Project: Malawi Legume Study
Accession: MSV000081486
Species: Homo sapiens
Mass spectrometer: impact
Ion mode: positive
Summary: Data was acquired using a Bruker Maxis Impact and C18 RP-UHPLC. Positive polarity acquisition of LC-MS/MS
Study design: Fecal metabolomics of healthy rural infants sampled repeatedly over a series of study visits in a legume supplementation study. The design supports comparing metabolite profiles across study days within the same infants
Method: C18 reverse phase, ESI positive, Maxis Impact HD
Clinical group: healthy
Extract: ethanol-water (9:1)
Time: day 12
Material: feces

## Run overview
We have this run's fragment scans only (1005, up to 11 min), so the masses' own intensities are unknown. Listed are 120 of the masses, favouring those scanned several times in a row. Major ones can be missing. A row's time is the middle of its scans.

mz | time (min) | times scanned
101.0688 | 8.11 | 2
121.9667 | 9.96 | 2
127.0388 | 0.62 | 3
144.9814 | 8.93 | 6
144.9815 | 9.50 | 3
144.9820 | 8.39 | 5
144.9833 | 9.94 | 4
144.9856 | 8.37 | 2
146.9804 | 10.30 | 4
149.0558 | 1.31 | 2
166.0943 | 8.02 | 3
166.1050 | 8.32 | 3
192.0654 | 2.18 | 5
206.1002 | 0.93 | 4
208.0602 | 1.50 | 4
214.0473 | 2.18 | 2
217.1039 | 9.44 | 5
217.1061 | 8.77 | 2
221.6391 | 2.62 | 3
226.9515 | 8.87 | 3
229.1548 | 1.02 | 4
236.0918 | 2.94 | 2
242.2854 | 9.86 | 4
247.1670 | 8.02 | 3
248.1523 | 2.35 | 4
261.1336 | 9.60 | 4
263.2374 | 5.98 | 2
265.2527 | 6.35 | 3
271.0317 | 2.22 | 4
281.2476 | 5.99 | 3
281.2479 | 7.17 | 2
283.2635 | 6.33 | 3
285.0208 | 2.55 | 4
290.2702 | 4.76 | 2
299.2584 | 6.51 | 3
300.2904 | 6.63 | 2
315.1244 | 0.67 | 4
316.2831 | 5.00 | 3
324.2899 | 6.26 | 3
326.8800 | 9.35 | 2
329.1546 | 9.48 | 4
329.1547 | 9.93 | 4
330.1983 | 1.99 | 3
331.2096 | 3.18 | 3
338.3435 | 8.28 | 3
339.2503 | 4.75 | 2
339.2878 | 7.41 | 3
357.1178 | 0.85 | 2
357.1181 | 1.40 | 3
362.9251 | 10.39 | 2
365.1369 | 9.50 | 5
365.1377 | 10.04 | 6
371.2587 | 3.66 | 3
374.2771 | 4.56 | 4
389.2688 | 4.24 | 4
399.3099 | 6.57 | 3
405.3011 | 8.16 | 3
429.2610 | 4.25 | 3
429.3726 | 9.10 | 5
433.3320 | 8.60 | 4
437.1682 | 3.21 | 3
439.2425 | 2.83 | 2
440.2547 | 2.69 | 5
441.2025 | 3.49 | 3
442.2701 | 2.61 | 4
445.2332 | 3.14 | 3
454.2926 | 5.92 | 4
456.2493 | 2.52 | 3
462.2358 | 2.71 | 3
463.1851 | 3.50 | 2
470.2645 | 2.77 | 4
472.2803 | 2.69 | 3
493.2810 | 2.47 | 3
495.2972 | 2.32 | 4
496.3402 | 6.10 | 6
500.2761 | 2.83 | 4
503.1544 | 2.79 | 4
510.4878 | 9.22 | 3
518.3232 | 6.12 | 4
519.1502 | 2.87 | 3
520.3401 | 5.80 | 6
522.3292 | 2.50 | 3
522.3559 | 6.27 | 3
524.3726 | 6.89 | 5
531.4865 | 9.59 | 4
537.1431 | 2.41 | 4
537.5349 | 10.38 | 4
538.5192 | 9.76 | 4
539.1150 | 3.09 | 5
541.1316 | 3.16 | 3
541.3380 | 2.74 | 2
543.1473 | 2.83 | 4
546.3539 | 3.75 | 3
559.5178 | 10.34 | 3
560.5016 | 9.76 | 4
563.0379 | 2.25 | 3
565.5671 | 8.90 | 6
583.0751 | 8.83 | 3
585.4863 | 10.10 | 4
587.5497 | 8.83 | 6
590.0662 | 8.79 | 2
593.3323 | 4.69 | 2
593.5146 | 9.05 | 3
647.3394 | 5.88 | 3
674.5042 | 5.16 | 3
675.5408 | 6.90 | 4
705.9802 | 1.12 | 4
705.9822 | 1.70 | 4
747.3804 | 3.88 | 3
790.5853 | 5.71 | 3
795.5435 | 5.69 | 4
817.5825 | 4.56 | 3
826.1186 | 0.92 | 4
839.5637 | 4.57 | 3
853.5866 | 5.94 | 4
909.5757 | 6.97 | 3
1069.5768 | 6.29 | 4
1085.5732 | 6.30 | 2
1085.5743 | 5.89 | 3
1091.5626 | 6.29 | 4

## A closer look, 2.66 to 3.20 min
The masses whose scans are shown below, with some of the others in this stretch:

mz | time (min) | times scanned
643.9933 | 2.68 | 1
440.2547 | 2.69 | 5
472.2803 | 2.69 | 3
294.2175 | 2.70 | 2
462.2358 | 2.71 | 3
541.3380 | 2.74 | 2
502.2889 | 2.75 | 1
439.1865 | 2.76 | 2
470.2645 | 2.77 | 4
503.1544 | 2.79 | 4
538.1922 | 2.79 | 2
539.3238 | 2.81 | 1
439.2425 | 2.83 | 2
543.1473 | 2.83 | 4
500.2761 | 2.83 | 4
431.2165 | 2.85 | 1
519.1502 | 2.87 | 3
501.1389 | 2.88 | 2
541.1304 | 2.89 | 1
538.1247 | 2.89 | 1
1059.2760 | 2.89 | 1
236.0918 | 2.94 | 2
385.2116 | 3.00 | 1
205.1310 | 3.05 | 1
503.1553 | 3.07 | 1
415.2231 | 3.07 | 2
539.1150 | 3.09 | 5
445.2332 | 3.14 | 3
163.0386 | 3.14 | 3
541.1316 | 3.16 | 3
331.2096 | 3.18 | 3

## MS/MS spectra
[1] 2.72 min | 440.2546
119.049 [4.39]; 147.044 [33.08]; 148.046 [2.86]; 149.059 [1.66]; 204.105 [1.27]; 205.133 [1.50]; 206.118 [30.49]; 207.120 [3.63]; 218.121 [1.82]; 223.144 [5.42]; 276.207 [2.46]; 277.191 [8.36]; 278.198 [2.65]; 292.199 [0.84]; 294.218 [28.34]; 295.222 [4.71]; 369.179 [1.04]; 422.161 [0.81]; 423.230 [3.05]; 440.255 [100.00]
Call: Ion formula C25H34N3O4+; adduct and structure open. Confidence 1.00.

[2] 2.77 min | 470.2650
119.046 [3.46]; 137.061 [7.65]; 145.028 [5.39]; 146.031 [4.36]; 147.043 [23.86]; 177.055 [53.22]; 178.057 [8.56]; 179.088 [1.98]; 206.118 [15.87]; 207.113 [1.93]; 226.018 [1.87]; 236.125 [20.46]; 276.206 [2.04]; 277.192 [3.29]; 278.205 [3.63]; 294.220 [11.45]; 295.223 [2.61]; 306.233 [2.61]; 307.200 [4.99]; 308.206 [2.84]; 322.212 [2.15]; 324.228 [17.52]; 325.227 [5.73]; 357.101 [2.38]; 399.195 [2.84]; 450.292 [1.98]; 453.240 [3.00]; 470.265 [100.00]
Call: Ion C26H36N3O5+, likely [M+H]+ of C26H35N3O5; structure open. Confidence 0.97. Class: Cinnamic acids and derivatives.

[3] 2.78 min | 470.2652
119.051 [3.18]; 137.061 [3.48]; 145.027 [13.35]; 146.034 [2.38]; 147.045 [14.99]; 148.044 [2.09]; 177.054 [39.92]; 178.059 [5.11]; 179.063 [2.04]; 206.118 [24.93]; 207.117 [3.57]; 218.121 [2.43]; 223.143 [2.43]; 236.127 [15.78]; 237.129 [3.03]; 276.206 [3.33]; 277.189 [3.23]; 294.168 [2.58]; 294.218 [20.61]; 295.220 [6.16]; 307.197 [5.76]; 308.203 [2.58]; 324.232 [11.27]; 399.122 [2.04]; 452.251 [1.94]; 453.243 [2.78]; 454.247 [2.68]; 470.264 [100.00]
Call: Fragment formulas: 294.218 C16H28N3O2+, 236.127 C13H18NO3+, 206.118 C12H16NO2+, 177.054 C10H9O3+, 147.045 C9H7O2+, 145.027 C9H5O2+. Ion C26H36N3O5+, likely [M+H]+ of C26H35N3O5; structure open. Confidence 0.98.

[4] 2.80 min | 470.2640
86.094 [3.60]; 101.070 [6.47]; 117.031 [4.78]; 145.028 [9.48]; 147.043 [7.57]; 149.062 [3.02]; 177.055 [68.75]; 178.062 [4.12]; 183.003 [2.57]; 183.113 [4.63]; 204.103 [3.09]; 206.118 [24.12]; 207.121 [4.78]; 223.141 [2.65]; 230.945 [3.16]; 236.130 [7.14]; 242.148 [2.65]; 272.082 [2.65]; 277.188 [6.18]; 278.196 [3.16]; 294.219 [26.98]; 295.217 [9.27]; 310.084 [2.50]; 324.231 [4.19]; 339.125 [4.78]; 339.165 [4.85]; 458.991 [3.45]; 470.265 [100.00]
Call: Peaks explained: 295.217 C20H27N2+, 206.118 C12H16NO2+, 177.055 C10H9O3+, 145.028 C9H5O2+. Ion C26H36N3O5+, likely [M+H]+ of C26H35N3O5; structure open. Confidence 0.94. Class: Cinnamic acids and derivatives.

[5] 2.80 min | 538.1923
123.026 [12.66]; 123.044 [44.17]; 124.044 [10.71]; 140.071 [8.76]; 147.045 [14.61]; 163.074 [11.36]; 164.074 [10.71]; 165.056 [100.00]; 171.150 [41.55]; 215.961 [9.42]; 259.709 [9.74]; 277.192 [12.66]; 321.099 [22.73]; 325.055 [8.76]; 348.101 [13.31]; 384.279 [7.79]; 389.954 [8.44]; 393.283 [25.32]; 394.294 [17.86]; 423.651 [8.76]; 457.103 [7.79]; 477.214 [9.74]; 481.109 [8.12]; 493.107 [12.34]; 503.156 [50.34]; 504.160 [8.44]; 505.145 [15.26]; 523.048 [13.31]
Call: Mass differences fit H2O + NH3 to 503.156. Peaks explained: 503.156 C25H27O11+, 321.099 C16H17O7+, 165.056 C9H9O3+, 123.044 C7H7O2+. Ion formula probably C25H32NO12+. Confidence 0.77.

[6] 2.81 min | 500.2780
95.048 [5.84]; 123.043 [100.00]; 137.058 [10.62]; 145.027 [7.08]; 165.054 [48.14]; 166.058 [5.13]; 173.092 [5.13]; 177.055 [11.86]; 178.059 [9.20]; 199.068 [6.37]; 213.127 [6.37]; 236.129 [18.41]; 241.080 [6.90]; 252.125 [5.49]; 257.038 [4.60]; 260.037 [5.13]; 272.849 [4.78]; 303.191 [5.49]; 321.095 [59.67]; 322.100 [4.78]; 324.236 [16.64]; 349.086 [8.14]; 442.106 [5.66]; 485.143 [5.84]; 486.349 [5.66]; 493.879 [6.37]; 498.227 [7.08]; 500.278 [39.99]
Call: Ion C27H38N3O6+, likely [M+H]+ of C27H37N3O6; structure open. This scan alone may not settle the call. Confidence 0.89.
Candidates for C27H37N3O6 [M+H]+, with the chance of each: 0.11 COc1cc(C=CC(=O)NCCCCNCCCCNC(=O)CCc2ccc(O)c(O)c2)ccc1O (in silico); 0.08 COc1cc(C=CC(=O)NCCCCNCCCNC(=O)CCc2ccc(O)c(OC)c2)ccc1O (in silico); 0.81 none of these

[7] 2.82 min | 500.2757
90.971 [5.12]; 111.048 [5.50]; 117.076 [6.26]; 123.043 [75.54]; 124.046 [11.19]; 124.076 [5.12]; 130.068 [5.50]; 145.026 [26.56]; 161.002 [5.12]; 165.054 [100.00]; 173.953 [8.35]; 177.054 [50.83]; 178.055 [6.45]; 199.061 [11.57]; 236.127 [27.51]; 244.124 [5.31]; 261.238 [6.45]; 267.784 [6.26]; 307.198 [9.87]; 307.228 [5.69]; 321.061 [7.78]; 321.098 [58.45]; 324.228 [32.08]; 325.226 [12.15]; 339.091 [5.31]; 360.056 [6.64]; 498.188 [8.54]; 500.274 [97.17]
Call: Ion C27H38N3O6+, likely [M+H]+ of C27H37N3O6; structure open. This scan alone may not settle the call. Confidence 0.90.
Candidates for C27H37N3O6 [M+H]+, with the chance of each: 0.08 COc1cc(C=CC(=O)NCCCCNCCCCNC(=O)CCc2ccc(O)c(O)c2)ccc1O (in silico); 0.05 COc1cc(C=CC(=O)NCCCCNCCCNC(=O)CCc2ccc(O)c(OC)c2)ccc1O (in silico); 0.03 COc1ccc(C=CC(=O)NCCCCNCCCCNC(=O)CCc2ccc(O)c(O)c2)cc1O (in silico); 0.84 none of these

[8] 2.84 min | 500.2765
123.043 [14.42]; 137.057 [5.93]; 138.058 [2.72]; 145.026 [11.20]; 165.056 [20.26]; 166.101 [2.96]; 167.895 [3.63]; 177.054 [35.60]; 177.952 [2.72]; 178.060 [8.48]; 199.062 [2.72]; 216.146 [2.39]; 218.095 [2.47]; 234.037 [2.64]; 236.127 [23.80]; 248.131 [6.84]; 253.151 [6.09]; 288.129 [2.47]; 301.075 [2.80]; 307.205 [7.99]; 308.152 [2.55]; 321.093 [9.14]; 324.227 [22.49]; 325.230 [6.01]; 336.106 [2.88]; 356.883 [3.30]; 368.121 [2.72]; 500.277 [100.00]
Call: Fragment formulas: 324.227 C17H30N3O3+, 236.127 C13H18NO3+, 177.054 C10H9O3+, 165.056 C9H9O3+. Ion C27H38N3O6+, likely [M+H]+ of C27H37N3O6; structure open. Confidence 0.98. Class: Phenols.
Candidates for C27H37N3O6 [M+H]+, with the chance of each: 0.14 COc1cc(C=CC(=O)NCCCCNCCCCNC(=O)CCc2ccc(O)c(O)c2)ccc1O (in silico); 0.09 COc1cc(C=CC(=O)NCCCCNCCCNC(=O)CCc2ccc(O)c(OC)c2)ccc1O (in silico); 0.77 none of these

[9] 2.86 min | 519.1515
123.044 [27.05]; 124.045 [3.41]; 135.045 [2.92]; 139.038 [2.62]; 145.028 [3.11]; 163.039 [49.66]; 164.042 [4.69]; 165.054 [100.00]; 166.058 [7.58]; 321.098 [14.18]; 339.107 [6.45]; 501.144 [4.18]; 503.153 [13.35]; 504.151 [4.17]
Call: Ion C25H27O12+, likely [M+H]+ of C25H26O12; structure open. Confidence 0.98.
Candidates for C25H26O12 [M+H]+, with the chance of each: 0.26 Tungtungmadic acid, O=C(C=Cc1ccc(O)c(O)c1)OC1CC(O)(C(=O)O)CC(O)C1OC(=O)CCc1ccc(O)c(O)c1; 0.04 O=C(C=Cc1ccc(O)c(O)c1)OC1CC(O)(C(=O)O)CC(OC(=O)CCc2ccc(O)c(O)c2)C1O (in silico); 0.70 none of these

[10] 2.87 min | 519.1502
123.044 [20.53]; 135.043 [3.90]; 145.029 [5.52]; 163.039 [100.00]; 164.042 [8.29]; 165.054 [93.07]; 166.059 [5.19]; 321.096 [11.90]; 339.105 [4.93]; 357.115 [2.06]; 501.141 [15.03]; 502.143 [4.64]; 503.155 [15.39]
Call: Assigned product ions: 165.054 C9H9O3+, 163.039 C9H7O3+, 123.044 C7H7O2+. Ion C25H27O12+, likely [M+H]+ of C25H26O12; structure open. Confidence 1.00.
Candidates for C25H26O12 [M+H]+, with the chance of each: 0.26 Tungtungmadic acid, O=C(C=Cc1ccc(O)c(O)c1)OC1CC(O)(C(=O)O)CC(O)C1OC(=O)CCc1ccc(O)c(O)c1; 0.04 O=C(C=Cc1ccc(O)c(O)c1)OC1CC(O)(C(=O)O)CC(OC(=O)CCc2ccc(O)c(O)c2)C1O (in silico); 0.70 none of these

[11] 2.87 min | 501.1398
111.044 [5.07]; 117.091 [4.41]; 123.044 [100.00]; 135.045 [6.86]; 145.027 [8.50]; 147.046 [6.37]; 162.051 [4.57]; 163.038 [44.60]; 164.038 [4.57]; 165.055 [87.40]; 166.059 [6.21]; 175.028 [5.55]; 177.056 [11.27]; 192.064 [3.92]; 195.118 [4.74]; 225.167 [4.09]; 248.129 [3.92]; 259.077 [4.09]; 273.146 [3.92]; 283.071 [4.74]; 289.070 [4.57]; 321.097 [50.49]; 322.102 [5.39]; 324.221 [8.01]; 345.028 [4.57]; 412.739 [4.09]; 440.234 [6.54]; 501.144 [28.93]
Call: Appears at about the same time as scan 9, and the two masses fit one molecule, C25H26O12, as [M+H]+ there and [M+H-H2O]+ here. So this ion is probably C25H25O11+.

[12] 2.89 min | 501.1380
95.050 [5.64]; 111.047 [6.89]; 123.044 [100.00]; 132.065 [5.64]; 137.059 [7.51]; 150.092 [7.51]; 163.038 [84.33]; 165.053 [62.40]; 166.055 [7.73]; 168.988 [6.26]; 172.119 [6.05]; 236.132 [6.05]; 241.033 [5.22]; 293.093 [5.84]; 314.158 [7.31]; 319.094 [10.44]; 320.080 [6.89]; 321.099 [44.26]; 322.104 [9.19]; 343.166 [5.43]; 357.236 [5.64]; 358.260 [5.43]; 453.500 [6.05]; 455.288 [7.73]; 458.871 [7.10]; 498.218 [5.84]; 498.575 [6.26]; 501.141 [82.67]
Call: Appears at about the same time as scan 9, and the two masses fit one molecule, C25H26O12, as [M+H]+ there and [M+H-H2O]+ here. The ion is then C25H25O11+.
Candidates for C25H26O12 [M+H-H2O]+, with the chance of each: 0.05 O=C(C=Cc1ccc(O)c(O)c1)OC1C(O)CC(O)(C(=O)O)CC1OC(=O)CCc1ccc(O)c(O)c1 (in silico); 0.05 O=C(C=Cc1ccc(O)c(O)c1)OC1CC(O)(C(=O)O)CC(OC(=O)CCc2ccc(O)c(O)c2)C1O (in silico); 0.90 none of these

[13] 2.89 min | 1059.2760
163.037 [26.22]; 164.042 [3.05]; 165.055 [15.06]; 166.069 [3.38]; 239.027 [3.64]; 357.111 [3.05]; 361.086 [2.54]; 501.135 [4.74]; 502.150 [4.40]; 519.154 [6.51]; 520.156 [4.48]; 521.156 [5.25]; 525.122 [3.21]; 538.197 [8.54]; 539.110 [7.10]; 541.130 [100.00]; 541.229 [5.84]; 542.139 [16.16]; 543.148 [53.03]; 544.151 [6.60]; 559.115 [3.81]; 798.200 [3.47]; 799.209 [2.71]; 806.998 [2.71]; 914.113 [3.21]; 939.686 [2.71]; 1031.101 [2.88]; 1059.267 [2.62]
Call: Elutes with scan 9, and the two masses fit one molecule, C25H26O12, as [M+H]+ there and [2M+Na]+ here. The ion is then C50H52NaO24+.

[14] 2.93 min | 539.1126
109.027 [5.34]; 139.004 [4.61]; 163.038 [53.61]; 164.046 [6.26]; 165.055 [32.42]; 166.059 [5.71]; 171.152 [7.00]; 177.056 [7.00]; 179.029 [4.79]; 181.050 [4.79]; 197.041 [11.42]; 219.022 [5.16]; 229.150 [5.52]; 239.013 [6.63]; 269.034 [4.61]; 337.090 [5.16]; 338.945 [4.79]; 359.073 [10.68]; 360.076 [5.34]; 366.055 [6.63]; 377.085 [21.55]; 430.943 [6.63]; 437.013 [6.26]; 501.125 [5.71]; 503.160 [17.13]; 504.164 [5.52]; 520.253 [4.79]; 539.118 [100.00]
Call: Ion formula C25H24NaO12+; adduct and structure open. This scan alone may not settle the call. Confidence 0.91.
Candidates for C25H24O12 [M+Na]+, with the chance of each: 0.08 Cynarin, O=C(C=Cc1ccc(O)c(O)c1)OC1CC(OC(=O)C=Cc2ccc(O)c(O)c2)(C(=O)O)CC(O)C1O; 0.06 O=C(C=Cc1ccc(O)c(O)c1)OC1CC(O)(C(=O)O)CC(O)C1OC(=O)C=Cc1cc(O)cc(O)c1; 0.05 Isochlorogenic acid A, O=C(C=Cc1ccc(O)c(O)c1)OC1CC(O)(C(=O)O)CC(OC(=O)C=Cc2ccc(O)c(O)c2)C1O; 0.04 3,4-di-O-caffeoylquinic acid, O=C(C=Cc1ccc(O)c(O)c1)OC1CC(O)(C(=O)O)CC(O)C1OC(=O)C=Cc1ccc(O)c(O)c1; 0.03 O=COC1(O)CC(OC(=O)C=Cc2ccc(O)c(O)c2)C(O)C(OC(=O)C=Cc2ccc(O)c(O)c2)C1; 0.74 none of these

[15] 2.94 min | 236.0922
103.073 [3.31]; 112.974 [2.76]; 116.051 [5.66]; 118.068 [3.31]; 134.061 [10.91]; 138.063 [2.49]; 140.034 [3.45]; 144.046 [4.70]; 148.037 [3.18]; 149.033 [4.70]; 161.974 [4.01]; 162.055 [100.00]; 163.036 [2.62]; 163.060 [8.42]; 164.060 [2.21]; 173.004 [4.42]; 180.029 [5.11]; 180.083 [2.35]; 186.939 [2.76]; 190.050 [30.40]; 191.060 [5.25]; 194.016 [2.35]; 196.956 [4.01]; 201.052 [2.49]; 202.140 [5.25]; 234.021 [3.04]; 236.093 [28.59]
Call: Mass differences fit C2H6O to 190.050. Ion C12H14NO4+, likely [M+H]+ of C12H13NO4; structure open. This scan alone may not settle the call. Confidence 0.86.
Candidates for C12H13NO4 [M+H]+, with the chance of each: 0.10 CCOC(=O)CC1C(=O)Nc2ccc(O)cc21 (in silico); 0.90 none of these

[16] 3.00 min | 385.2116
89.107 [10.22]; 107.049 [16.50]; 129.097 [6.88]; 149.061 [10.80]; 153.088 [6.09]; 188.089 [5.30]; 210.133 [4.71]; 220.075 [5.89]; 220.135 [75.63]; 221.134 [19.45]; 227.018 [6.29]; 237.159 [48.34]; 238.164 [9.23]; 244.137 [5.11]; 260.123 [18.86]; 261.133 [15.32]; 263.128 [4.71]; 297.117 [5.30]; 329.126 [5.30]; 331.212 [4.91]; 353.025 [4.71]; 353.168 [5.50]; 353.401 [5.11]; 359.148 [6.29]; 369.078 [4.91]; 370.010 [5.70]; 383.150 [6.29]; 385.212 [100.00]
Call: Ion formula probably C22H29N2O4+. Confidence 0.53.

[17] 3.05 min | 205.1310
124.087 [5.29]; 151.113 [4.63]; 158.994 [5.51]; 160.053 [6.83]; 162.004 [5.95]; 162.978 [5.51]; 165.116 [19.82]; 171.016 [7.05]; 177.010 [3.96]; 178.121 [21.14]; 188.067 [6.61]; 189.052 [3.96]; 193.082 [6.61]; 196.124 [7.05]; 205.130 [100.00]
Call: Ion formula C10H18N2NaO+; adduct and structure open. This scan alone may not settle the call.

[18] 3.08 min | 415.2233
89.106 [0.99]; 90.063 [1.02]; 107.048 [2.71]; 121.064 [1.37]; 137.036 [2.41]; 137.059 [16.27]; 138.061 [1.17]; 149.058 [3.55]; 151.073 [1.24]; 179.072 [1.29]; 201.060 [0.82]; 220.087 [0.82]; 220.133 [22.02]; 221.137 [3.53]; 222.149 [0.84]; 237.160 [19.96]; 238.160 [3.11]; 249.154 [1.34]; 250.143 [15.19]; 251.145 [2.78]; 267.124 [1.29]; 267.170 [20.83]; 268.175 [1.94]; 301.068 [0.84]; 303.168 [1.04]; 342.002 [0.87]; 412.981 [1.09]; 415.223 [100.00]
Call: Ion C23H31N2O5+, likely [M+H]+ of C23H30N2O5; structure open. Confidence 0.97. Class: Phenols.
Candidates for C23H30N2O5 [M+H]+, with the chance of each: 0.20 COc1cc(CCC(=O)NCCCCNC(=O)CCc2ccc(O)cc2)ccc1O (in silico); 0.80 none of these

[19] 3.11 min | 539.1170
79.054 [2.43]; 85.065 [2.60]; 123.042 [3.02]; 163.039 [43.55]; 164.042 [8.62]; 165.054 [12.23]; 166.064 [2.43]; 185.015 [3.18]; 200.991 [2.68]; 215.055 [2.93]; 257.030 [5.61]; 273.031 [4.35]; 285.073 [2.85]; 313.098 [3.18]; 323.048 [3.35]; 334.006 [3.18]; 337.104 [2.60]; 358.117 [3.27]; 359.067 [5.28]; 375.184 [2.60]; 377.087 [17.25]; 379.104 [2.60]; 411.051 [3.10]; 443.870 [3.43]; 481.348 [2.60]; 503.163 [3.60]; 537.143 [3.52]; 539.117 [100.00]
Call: [M+Na]+ of C25H24O12: Isochlorogenic acid A, O=C(C=Cc1ccc(O)c(O)c1)OC1CC(O)(C(=O)O)CC(OC(=O)C=Cc2ccc(O)c(O)c2)C1O, or an isomer much like it. Confidence 0.96.

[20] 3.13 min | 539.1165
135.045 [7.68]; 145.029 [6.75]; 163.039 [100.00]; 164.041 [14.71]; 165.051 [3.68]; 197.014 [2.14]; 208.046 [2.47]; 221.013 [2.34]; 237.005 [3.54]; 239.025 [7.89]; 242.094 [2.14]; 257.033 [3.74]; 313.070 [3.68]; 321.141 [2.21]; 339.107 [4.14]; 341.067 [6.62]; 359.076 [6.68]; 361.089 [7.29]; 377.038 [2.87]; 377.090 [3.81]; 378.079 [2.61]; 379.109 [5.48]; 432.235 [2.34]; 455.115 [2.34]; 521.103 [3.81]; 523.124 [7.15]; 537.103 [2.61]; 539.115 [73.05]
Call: Peaks explained: 359.076 C18H15O8+, 163.039 C9H7O3+, 145.029 C9H5O2+. [M+Na]+ of C25H24O12: 3,4-di-O-caffeoylquinic acid, O=C(C=Cc1ccc(O)c(O)c1)OC1CC(O)(C(=O)O)CC(O)C1OC(=O)C=Cc1ccc(O)c(O)c1, or an isomer much like it. Confidence 0.93.
Candidates for C25H24O12 [M+Na]+, with the chance of each: 0.29 3,4-di-O-caffeoylquinic acid, O=C(C=Cc1ccc(O)c(O)c1)OC1CC(O)(C(=O)O)CC(O)C1OC(=O)C=Cc1ccc(O)c(O)c1; 0.17 Cynarin, O=C(C=Cc1ccc(O)c(O)c1)OC1CC(OC(=O)C=Cc2ccc(O)c(O)c2)(C(=O)O)CC(O)C1O; 0.16 Isochlorogenic acid A, O=C(C=Cc1ccc(O)c(O)c1)OC1CC(O)(C(=O)O)CC(OC(=O)C=Cc2ccc(O)c(O)c2)C1O; 0.09 1,4-Dicaffeoylquinic acid, O=C(C=Cc1ccc(O)c(O)c1)OC1C(O)CC(OC(=O)C=Cc2ccc(O)c(O)c2)(C(=O)O)CC1O; 0.07 O=C(C=Cc1ccc(O)c(O)c1)OC1CC(O)(C(=O)O)CC(O)C1OC(=O)C=Cc1cccc(O)c1O; 0.22 none of these

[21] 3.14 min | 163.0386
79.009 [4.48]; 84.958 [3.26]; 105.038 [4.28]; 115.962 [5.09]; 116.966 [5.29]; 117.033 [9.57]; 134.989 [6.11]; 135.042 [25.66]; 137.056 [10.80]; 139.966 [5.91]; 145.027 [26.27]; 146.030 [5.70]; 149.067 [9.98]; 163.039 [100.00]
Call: Mass differences fit H2O to 145.027, CH2O2 to 117.033. Ion formula C9H7O3+; adduct and structure open. May be an in-source fragment.

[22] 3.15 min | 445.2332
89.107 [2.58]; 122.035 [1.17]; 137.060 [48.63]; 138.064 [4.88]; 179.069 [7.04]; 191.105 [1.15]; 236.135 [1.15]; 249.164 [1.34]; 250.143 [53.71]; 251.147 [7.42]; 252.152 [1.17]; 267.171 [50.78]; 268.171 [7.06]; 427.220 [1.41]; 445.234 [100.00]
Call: Fragment formulas: 268.171 C18H22NO+, 267.171 C14H23N2O3+, 250.143 C14H20NO3+, 137.060 C8H9O2+. Tentatively JBIR-94, COc1cc(CCC(=O)NCCCCNC(=O)CCc2ccc(O)c(OC)c2)ccc1O (C24H32N2O6, [M+H]+). Confidence 0.67. Class: Phenols.
Candidates for C24H32N2O6 [M+H]+, with the chance of each: 0.67 JBIR-94, COc1cc(CCC(=O)NCCCCNC(=O)CCc2ccc(O)c(OC)c2)ccc1O; 0.33 none of these

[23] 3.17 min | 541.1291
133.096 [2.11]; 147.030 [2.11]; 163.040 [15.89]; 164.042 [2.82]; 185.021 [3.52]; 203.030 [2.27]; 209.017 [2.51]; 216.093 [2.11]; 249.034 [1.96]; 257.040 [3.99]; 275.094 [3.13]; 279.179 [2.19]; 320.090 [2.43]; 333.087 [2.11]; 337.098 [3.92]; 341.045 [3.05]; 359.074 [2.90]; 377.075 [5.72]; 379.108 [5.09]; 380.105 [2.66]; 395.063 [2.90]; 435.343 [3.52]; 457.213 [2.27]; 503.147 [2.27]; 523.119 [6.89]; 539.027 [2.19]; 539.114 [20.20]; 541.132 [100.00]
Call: Mass differences fit H2O to 523.119. Ion formula probably C25H26NaO12+. This scan alone may not settle the call. Confidence 0.73.

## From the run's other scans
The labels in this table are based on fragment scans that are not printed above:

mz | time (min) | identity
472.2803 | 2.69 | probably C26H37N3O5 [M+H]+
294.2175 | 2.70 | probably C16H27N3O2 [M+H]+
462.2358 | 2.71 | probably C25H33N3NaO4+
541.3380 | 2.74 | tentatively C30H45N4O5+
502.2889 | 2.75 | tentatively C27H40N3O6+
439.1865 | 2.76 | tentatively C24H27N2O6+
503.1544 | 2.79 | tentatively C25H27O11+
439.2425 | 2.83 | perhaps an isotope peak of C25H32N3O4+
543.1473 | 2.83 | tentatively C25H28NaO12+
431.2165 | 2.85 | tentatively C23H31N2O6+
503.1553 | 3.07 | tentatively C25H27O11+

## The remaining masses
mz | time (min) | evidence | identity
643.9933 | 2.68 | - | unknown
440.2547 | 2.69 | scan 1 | C25H34N3O4+
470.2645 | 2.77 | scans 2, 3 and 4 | probably C26H35N3O5 [M+H]+
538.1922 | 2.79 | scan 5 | tentatively C25H32NO12+
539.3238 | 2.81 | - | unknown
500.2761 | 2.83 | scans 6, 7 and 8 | probably C27H37N3O6 [M+H]+
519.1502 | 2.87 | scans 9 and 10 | probably C25H26O12 [M+H]+
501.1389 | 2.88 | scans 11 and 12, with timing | probably [M+H-H2O]+ of the molecule that gives 519.1502 (C25H26O12)
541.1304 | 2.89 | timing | probably [M+Na]+ of the molecule that gives 519.1502 (C25H26O12)
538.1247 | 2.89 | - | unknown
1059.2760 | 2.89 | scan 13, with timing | probably [2M+Na]+ of the molecule that gives 519.1502 (C25H26O12)
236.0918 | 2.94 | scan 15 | probably C12H13NO4 [M+H]+
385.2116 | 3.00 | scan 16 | tentatively C22H29N2O4+
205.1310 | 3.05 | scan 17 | probably C10H18N2NaO+
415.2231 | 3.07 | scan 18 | probably C23H30N2O5 [M+H]+
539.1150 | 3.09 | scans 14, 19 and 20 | Isochlorogenic acid A or an isomer, C25H24O12 [M+Na]+
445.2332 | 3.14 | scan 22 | tentatively JBIR-94, C24H32N2O6 [M+H]+
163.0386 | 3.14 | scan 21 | probably C9H7O3+
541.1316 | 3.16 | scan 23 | tentatively C25H26NaO12+
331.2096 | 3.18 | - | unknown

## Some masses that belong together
- At 2.87 min, 4 masses probably come from one molecule, C25H26O12: 519.1502 [M+H]+, 541.1304 [M+Na]+, 501.1389 [M+H-H2O]+ and 1059.2760 [2M+Na]+.